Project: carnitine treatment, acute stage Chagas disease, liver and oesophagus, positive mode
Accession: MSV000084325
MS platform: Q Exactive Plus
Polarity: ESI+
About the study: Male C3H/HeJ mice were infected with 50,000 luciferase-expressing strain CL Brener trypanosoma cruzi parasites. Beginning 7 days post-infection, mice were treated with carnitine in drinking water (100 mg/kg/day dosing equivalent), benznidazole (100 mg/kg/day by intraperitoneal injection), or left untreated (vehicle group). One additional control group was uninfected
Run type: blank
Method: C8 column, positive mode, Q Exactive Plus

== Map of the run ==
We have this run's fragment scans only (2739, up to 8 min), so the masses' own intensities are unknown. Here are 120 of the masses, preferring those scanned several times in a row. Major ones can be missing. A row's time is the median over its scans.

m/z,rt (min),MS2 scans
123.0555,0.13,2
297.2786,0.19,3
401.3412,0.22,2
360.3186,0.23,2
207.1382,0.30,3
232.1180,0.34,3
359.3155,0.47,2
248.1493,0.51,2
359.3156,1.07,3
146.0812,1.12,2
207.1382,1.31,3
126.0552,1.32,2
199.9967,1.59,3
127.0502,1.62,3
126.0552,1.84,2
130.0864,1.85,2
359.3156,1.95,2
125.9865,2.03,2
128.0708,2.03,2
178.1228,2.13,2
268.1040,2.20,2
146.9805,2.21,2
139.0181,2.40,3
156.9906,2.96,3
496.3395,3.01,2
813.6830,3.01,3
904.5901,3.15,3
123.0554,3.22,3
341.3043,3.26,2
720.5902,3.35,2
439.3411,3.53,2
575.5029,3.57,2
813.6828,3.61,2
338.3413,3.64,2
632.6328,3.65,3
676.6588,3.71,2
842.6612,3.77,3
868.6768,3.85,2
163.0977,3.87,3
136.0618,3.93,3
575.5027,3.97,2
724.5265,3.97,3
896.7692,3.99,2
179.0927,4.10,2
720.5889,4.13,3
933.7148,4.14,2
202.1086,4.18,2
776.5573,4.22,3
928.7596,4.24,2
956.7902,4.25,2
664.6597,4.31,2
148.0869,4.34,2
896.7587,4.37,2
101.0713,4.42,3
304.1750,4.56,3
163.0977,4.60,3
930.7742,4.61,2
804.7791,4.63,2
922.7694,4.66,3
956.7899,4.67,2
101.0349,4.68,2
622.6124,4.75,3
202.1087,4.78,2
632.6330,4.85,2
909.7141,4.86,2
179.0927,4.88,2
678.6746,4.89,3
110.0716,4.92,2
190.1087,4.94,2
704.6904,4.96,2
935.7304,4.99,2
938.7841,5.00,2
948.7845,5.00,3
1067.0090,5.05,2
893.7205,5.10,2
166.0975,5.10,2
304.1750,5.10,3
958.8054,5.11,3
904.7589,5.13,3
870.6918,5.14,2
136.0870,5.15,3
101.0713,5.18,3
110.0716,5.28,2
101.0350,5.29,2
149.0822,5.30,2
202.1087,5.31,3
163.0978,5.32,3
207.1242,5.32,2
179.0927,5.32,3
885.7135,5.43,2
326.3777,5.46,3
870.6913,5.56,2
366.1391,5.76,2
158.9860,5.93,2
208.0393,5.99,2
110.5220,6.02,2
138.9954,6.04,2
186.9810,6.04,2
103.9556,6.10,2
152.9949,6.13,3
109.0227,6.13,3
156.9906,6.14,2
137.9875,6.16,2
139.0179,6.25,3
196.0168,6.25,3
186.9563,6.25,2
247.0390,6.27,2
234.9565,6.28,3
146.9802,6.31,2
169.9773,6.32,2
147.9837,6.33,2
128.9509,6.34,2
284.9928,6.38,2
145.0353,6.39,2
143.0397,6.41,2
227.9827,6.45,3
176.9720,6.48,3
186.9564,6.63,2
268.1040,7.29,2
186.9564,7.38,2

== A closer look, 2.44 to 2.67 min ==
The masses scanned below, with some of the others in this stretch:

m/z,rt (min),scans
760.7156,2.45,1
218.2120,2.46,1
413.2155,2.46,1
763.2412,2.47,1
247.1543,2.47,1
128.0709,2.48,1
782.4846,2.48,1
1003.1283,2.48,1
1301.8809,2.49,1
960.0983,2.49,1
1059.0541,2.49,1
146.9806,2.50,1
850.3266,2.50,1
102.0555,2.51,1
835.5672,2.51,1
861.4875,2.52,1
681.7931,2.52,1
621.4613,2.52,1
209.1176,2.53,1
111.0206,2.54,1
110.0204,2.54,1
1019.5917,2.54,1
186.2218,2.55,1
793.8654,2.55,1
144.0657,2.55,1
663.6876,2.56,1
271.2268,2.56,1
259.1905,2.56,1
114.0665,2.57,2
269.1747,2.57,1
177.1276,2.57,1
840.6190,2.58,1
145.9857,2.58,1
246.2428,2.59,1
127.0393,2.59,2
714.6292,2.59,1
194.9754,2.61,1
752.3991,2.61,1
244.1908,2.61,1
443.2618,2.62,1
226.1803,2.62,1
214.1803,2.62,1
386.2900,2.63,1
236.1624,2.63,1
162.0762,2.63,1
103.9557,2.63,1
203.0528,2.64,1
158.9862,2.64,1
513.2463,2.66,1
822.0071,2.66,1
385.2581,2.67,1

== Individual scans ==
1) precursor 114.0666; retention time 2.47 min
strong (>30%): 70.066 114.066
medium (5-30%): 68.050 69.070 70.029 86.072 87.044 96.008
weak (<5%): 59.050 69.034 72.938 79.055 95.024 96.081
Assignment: Ion C4H8N3O+, likely [M+H]+ of C4H7N3O; structure open.

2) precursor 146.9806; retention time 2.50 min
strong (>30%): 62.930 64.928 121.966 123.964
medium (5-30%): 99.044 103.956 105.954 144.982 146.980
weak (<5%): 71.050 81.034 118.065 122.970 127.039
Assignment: Reads as inorganic or metal-containing ion. Confidence 0.80.

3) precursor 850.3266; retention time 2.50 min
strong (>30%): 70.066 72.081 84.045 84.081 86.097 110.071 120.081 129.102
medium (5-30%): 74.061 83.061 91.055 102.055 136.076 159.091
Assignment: Small ions: 159.091 C10H11N2+, 136.076 C8H10NO+, 129.102 C6H13N2O+, 120.081 C8H10N+, 110.071 C5H8N3+, 102.055 C4H8NO2+, 91.055 C7H7+, 86.097 C5H12N+, 84.081 C5H10N+, 84.045 C4H6NO+, 83.061 C4H7N2+, 74.061 C3H8NO+, 72.081 C4H10N+, 70.066 C4H8N+. No formula scored well. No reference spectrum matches.

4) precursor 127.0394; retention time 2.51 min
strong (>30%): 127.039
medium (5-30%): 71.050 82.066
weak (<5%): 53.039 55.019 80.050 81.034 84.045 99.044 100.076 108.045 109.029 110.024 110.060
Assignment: Tentative composition C6H7O3+.

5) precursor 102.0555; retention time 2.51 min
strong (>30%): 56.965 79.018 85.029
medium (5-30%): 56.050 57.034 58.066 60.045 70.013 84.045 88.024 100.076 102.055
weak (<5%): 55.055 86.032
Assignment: Tentative composition C4H8NO2+. Confidence 0.67.
Peak assignments:
56.050 C3H6N+ loss of CH2O2
57.034 C3H5O+ loss of CH3NO
58.066 C3H8N+ loss of CO2
60.045 C2H6NO+ loss of C2H2O
84.045 C4H6NO+ loss of H2O
85.029 C4H5O2+ loss of NH3
102.055 C4H8NO2+ (precursor)

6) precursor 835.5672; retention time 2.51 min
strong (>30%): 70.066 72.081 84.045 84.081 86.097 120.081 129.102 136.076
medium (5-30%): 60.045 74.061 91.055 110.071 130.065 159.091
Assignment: Small ions: 159.091 C10H11N2+, 136.076 C8H10NO+, 130.065 C9H8N+, 129.102 C6H13N2O+, 120.081 C8H10N+, 110.071 C5H8N3+, 91.055 C7H7+, 86.097 C5H12N+, 84.081 C5H10N+, 84.045 C4H6NO+, 74.061 C3H8NO+, 72.081 C4H10N+, 70.066 C4H8N+, 60.045 C2H6NO+. No formula scored well. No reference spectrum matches.

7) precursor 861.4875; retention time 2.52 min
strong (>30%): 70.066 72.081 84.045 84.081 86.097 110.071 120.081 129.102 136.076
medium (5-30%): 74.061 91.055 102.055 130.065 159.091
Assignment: Small ions: 136.076 C8H10NO+, 130.065 C9H8N+, 129.102 C6H13N2O+, 120.081 C8H10N+, 110.071 C5H8N3+, 102.055 C4H8NO2+, 91.055 C7H7+, 86.097 C5H12N+, 84.081 C5H10N+, 84.045 C4H6NO+, 74.061 C3H8NO+, 72.081 C4H10N+, 70.066 C4H8N+. No formula scored well. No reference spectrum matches.

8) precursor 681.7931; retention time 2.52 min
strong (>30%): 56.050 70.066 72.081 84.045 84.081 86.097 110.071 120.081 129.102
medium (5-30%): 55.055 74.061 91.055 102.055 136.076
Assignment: Small ions: 136.076 C8H10NO+, 129.102 C6H13N2O+, 120.081 C8H10N+, 110.071 C5H8N3+, 102.055 C4H8NO2+, 91.055 C7H7+, 86.097 C5H12N+, 84.081 C5H10N+, 84.045 C4H6NO+, 74.061 C3H8NO+, 72.081 C4H10N+, 70.066 C4H8N+, 56.050 C3H6N+, 55.055 C4H7+. No formula scored well. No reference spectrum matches.

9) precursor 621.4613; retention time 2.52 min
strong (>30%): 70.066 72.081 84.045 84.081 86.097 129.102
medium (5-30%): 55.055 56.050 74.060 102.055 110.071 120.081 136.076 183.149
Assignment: Small ions: 136.076 C8H10NO+, 129.102 C6H13N2O+, 120.081 C8H10N+, 110.071 C5H8N3+, 102.055 C4H8NO2+, 86.097 C5H12N+, 84.081 C5H10N+, 84.045 C4H6NO+, 74.060 C3H8NO+, 72.081 C4H10N+, 70.066 C4H8N+, 56.050 C3H6N+, 55.055 C4H7+. Tentative formulas, best first: C39H61N2O4+, score 0.08. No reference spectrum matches.

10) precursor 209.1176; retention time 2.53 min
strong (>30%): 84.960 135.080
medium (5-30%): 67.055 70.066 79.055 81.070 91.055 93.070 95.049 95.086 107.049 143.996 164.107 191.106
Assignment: Small ions: 135.080 C9H11O+, 107.049 C7H7O+, 95.086 C7H11+, 95.049 C6H7O+, 93.070 C7H9+, 91.055 C7H7+, 81.070 C6H9+, 79.055 C6H7+, 70.066 C4H8N+, 67.055 C5H7+. No formula scored well. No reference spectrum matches.

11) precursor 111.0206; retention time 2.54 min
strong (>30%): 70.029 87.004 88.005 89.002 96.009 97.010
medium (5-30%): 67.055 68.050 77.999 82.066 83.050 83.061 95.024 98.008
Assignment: Small ions: 96.009 C4H2NO2+, 95.024 C4H3N2O+. No formula scored well. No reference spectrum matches.

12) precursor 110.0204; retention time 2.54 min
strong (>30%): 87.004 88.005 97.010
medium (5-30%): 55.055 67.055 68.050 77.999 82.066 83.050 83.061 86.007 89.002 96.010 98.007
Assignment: Reads as inorganic or metal-containing ion. This scan alone may not settle the call. Confidence 0.89.

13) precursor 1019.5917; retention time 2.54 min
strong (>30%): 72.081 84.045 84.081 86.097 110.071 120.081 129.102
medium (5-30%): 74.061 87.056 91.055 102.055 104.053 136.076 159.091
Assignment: Small ions: 129.102 C6H13N2O+, 120.081 C8H10N+, 110.071 C5H8N3+, 102.055 C4H8NO2+, 91.055 C7H7+, 87.056 C3H7N2O+, 86.097 C5H12N+, 84.081 C5H10N+, 84.045 C4H6NO+, 74.061 C3H8NO+, 72.081 C4H10N+. No formula scored well. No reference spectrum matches.

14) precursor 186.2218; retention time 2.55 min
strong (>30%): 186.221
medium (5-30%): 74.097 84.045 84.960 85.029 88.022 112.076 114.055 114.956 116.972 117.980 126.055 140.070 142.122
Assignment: Tentative composition C12H28N+. This scan alone may not settle the call.

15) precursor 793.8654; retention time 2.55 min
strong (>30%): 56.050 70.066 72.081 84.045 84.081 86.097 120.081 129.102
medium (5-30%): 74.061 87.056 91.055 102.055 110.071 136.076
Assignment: Small ions: 129.102 C6H13N2O+, 120.081 C8H10N+, 110.071 C5H8N3+, 102.055 C4H8NO2+, 91.055 C7H7+, 87.056 C3H7N2O+, 86.097 C5H12N+, 84.081 C5H10N+, 84.045 C4H6NO+, 74.061 C3H8NO+, 72.081 C4H10N+, 70.066 C4H8N+, 56.050 C3H6N+. No formula scored well. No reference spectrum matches.

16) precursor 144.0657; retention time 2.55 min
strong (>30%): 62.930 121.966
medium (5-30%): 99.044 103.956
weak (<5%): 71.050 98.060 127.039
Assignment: The ion is C6H10NO3+. This scan alone may not settle the call. Much of the strong signal is not assigned to this ion.

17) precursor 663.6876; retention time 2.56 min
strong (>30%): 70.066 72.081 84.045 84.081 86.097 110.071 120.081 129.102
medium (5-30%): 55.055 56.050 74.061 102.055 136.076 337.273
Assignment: Small ions: 136.076 C8H10NO+, 129.102 C6H13N2O+, 120.081 C8H10N+, 110.071 C5H8N3+, 102.055 C4H8NO2+, 86.097 C5H12N+, 84.081 C5H10N+, 84.045 C4H6NO+, 74.061 C3H8NO+, 72.081 C4H10N+, 70.066 C4H8N+, 56.050 C3H6N+, 55.055 C4H7+. Tentative formulas, best first: C42H87N4O+, score 0.12. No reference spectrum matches.

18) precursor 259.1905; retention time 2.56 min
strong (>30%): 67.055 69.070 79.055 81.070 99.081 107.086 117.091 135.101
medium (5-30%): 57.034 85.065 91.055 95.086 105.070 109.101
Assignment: Ion C14H27O4+, likely [M+H]+ of C14H26O4; structure open. Confidence 0.90.
Peak assignments:
57.034 C3H5O+
67.055 C5H7+ loss of C9H20O4
69.070 C5H9+ loss of C9H18O4
79.055 C6H7+
81.070 C6H9+ loss of C8H18O4
85.065 C5H9O+ loss of C9H18O3
91.055 C7H7+
95.086 C7H11+ loss of C7H16O4
99.081 C6H11O+ loss of C8H16O3
105.070 C8H9+
107.086 C8H11+
109.101 C8H13+ loss of C6H14O4
117.091 C6H13O2+ loss of C8H14O2
135.101 C6H15O3+ loss of C8H12O

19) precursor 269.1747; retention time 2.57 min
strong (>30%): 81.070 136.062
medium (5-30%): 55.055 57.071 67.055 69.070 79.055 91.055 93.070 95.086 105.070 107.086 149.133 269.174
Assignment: The ion is C15H25O4+. Confidence 1.00.
Peak assignments:
55.055 C4H7+
57.071 C4H9+
67.055 C5H7+
69.070 C5H9+
79.055 C6H7+ loss of C9H18O4
81.070 C6H9+ loss of C9H16O4
91.055 C7H7+ loss of C8H18O4
93.070 C7H9+ loss of C8H16O4
95.086 C7H11+ loss of C8H14O4
105.070 C8H9+ loss of C7H16O4
107.086 C8H11+ loss of C7H14O4
149.133 C11H17+ loss of C4H8O4
269.174 C15H25O4+ (precursor)

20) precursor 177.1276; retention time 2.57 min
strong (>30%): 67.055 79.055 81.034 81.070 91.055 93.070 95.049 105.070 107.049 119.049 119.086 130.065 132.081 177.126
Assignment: Small ions: 132.081 C9H10N+, 119.086 C9H11+, 107.049 C7H7O+, 105.070 C8H9+, 95.049 C6H7O+, 93.070 C7H9+, 91.055 C7H7+, 81.070 C6H9+, 81.034 C5H5O+, 79.055 C6H7+, 67.055 C5H7+. No formula scored well. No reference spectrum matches.

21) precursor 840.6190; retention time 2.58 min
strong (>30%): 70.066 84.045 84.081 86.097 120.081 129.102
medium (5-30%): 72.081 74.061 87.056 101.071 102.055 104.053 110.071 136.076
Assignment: Small ions: 136.076 C8H10NO+, 129.102 C6H13N2O+, 120.081 C8H10N+, 110.071 C5H8N3+, 102.055 C4H8NO2+, 101.071 C4H9N2O+, 87.056 C3H7N2O+, 86.097 C5H12N+, 84.081 C5H10N+, 84.045 C4H6NO+, 74.061 C3H8NO+, 72.081 C4H10N+, 70.066 C4H8N+. No formula scored well. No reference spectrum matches.

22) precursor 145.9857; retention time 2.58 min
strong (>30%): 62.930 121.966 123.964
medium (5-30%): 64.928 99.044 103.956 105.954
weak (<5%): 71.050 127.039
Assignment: Reads as inorganic or metal-containing ion. Confidence 0.80.

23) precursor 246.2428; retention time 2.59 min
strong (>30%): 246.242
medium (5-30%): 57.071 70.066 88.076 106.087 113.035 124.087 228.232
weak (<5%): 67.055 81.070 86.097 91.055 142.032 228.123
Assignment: The ion is C14H32NO2+. Confidence 0.99.
Peak assignments:
57.071 C4H9+ loss of C10H23NO2
67.055 C5H7+
81.070 C6H9+
228.232 C14H30NO+ loss of H2O
246.242 C14H32NO2+ (precursor)

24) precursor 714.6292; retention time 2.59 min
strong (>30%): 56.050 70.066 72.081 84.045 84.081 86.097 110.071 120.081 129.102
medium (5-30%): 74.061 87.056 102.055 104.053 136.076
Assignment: Small ions: 136.076 C8H10NO+, 129.102 C6H13N2O+, 120.081 C8H10N+, 110.071 C5H8N3+, 102.055 C4H8NO2+, 87.056 C3H7N2O+, 86.097 C5H12N+, 84.081 C5H10N+, 84.045 C4H6NO+, 74.061 C3H8NO+, 72.081 C4H10N+, 70.066 C4H8N+, 56.050 C3H6N+. No formula scored well. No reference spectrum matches.

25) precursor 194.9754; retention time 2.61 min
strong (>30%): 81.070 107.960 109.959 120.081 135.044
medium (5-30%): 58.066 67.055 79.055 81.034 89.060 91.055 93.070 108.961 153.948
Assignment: Reads as inorganic or metal-containing ion. Confidence 0.80.

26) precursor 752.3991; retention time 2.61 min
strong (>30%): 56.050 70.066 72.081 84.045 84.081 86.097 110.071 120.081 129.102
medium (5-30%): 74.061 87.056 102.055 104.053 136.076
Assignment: Small ions: 129.102 C6H13N2O+, 120.081 C8H10N+, 110.071 C5H8N3+, 102.055 C4H8NO2+, 87.056 C3H7N2O+, 86.097 C5H12N+, 84.081 C5H10N+, 84.045 C4H6NO+, 74.061 C3H8NO+, 72.081 C4H10N+, 70.066 C4H8N+, 56.050 C3H6N+. No formula scored well. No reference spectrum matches.

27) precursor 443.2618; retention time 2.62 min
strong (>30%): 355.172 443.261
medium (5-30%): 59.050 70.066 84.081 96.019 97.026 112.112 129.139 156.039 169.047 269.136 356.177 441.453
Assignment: Small ions: 129.139 C7H17N2+, 112.112 C7H14N+, 84.081 C5H10N+, 70.066 C4H8N+, 59.050 C3H7O+. Tentative formulas, best first: C19H35N6O6+, score 0.11. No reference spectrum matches.

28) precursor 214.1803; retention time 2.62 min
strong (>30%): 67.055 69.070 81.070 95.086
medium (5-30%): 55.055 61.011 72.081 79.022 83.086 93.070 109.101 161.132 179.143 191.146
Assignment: Tentative composition C12H24NO2+. Confidence 0.84.
Peak assignments:
55.055 C4H7+ loss of C8H17NO2
67.055 C5H7+ loss of C7H17NO2
69.070 C5H9+ loss of C7H15NO2
81.070 C6H9+ loss of C6H15NO2
83.086 C6H11+ loss of C6H13NO2
93.070 C7H9+
95.086 C7H11+ loss of C5H13NO2
109.101 C8H13+ loss of C4H11NO2
161.132 C12H17+ loss of 2 H2O + NH3
179.143 C12H19O+ loss of H2O + NH3
Chance of each structure for C12H20O2 [M+NH4]+:
11% Dodec-2-en-1,5-olide, CCCCCCCC1CC=CC(=O)O1
7% 5-(6-methylhept-5-en-2-yl)oxolan-2-one, CC(C)=CCCC(C)C1CCC(=O)O1
82% not listed

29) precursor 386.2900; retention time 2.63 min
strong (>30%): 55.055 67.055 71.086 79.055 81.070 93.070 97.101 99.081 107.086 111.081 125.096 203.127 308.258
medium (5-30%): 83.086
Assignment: Tentative composition C21H40NO5+. Confidence 0.80.
Peak assignments:
55.055 C4H7+
67.055 C5H7+
71.086 C5H11+
79.055 C6H7+
81.070 C6H9+
83.086 C6H11+
93.070 C7H9+
97.101 C7H13+
99.081 C6H11O+
107.086 C8H11+
111.081 C7H11O+
125.096 C8H13O+
203.127 C10H19O4+ loss of C11H21NO

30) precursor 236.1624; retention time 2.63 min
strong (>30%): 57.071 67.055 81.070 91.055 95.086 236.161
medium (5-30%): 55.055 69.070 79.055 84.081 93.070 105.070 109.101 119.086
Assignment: Tentative composition C12H23NNaO2+. This ion alone may not settle the call. Confidence 0.87.
Peak assignments:
55.055 C4H7+ loss of C8H16NNaO2
57.071 C4H9+ loss of C8H14NNaO2
67.055 C5H7+ loss of C7H16NNaO2
69.070 C5H9+ loss of C7H14NNaO2
79.055 C6H7+
81.070 C6H9+ loss of C6H14NNaO2
84.081 C5H10N+ loss of C7H13NaO2
91.055 C7H7+
93.070 C7H9+
95.086 C7H11+ loss of C5H12NNaO2
105.070 C8H9+
109.101 C8H13+ loss of C4H10NNaO2
119.086 C9H11+
236.161 C12H23NNaO2+ (precursor)

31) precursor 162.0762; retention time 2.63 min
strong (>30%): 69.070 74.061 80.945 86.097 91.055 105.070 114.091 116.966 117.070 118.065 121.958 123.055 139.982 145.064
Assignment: Tentative composition C6H12NO4+. Much of the strong signal is not assigned to this ion.

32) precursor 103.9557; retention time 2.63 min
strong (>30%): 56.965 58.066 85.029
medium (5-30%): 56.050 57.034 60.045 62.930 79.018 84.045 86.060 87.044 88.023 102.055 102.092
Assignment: No formula scored well. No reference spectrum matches.

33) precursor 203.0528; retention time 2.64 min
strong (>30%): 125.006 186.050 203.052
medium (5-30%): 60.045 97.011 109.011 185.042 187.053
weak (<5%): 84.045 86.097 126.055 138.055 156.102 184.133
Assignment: [M+H]+ of C12H10OS, probably Diphenylsulfoxide, [O-][S+](c1ccccc1)c1ccccc1. Confidence 0.77.
Peak assignments:
97.011 C5H5S+ loss of C7H6O
109.011 C6H5S+ loss of C6H6O
125.006 C6H5OS+ from *[S+]([O-])c1ccccc1
185.042 C12H9S+ loss of H2O
186.050 C12H10S+•
203.052 C12H11OS+ (precursor)
Chance of each structure for C12H10OS [M+H]+:
77% Diphenylsulfoxide, [O-][S+](c1ccccc1)c1ccccc1
23% not listed

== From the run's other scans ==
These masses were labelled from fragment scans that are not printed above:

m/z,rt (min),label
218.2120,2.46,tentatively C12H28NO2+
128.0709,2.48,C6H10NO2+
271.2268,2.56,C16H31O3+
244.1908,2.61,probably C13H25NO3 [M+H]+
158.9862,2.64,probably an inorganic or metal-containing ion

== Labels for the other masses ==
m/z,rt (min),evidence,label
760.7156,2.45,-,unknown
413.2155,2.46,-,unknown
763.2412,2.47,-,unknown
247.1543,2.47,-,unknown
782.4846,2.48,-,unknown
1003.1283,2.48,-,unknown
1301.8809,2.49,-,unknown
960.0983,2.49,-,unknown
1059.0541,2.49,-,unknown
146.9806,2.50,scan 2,probably an inorganic or metal-containing ion
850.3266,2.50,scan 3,unknown
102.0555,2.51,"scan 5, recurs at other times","tentatively C4H8NO2+ (perhaps background, or a peak's tail)"
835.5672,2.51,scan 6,unknown
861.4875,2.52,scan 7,unknown
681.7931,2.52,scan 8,unknown
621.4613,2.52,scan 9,unknown
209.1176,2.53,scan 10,unknown
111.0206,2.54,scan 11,unknown
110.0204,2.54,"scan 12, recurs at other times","probably an inorganic or metal-containing ion (perhaps background, or a peak's tail)"
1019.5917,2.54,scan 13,unknown
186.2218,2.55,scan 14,tentatively C12H28N+
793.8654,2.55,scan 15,unknown
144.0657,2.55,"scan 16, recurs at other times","probably C6H10NO3+ (the spectrum may be mixed) (perhaps background, or a peak's tail)"
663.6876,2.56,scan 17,unknown
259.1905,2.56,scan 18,probably C14H26O4 [M+H]+
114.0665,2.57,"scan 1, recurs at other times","probably C4H7N3O [M+H]+ (perhaps background, or a peak's tail)"
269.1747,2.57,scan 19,C15H25O4+
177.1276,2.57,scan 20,unknown
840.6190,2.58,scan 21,unknown
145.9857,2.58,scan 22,probably an inorganic or metal-containing ion
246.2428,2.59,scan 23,C14H32NO2+
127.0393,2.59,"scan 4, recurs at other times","tentatively C6H7O3+ (perhaps background, or a peak's tail)"
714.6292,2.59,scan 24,unknown
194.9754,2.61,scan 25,probably an inorganic or metal-containing ion
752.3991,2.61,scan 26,unknown
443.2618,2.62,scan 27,unknown
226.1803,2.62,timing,probably [M+H-H2O]+ of the molecule that gives 244.1908 (C13H25NO3)
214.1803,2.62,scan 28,tentatively C12H24NO2+
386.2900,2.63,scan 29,tentatively C21H40NO5+
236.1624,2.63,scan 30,tentatively C12H23NNaO2+
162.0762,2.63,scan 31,tentatively C6H12NO4+ (the spectrum may be mixed)
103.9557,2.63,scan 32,unknown
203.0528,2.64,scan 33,"likely Diphenylsulfoxide, C12H10OS [M+H]+, usually a lab contaminant"
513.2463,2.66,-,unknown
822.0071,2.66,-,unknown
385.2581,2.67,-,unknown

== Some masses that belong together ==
- At 2.61 min, 2 masses probably come from one molecule, C13H25NO3: 244.1908 [M+H]+ and 226.1803 [M+H-H2O]+.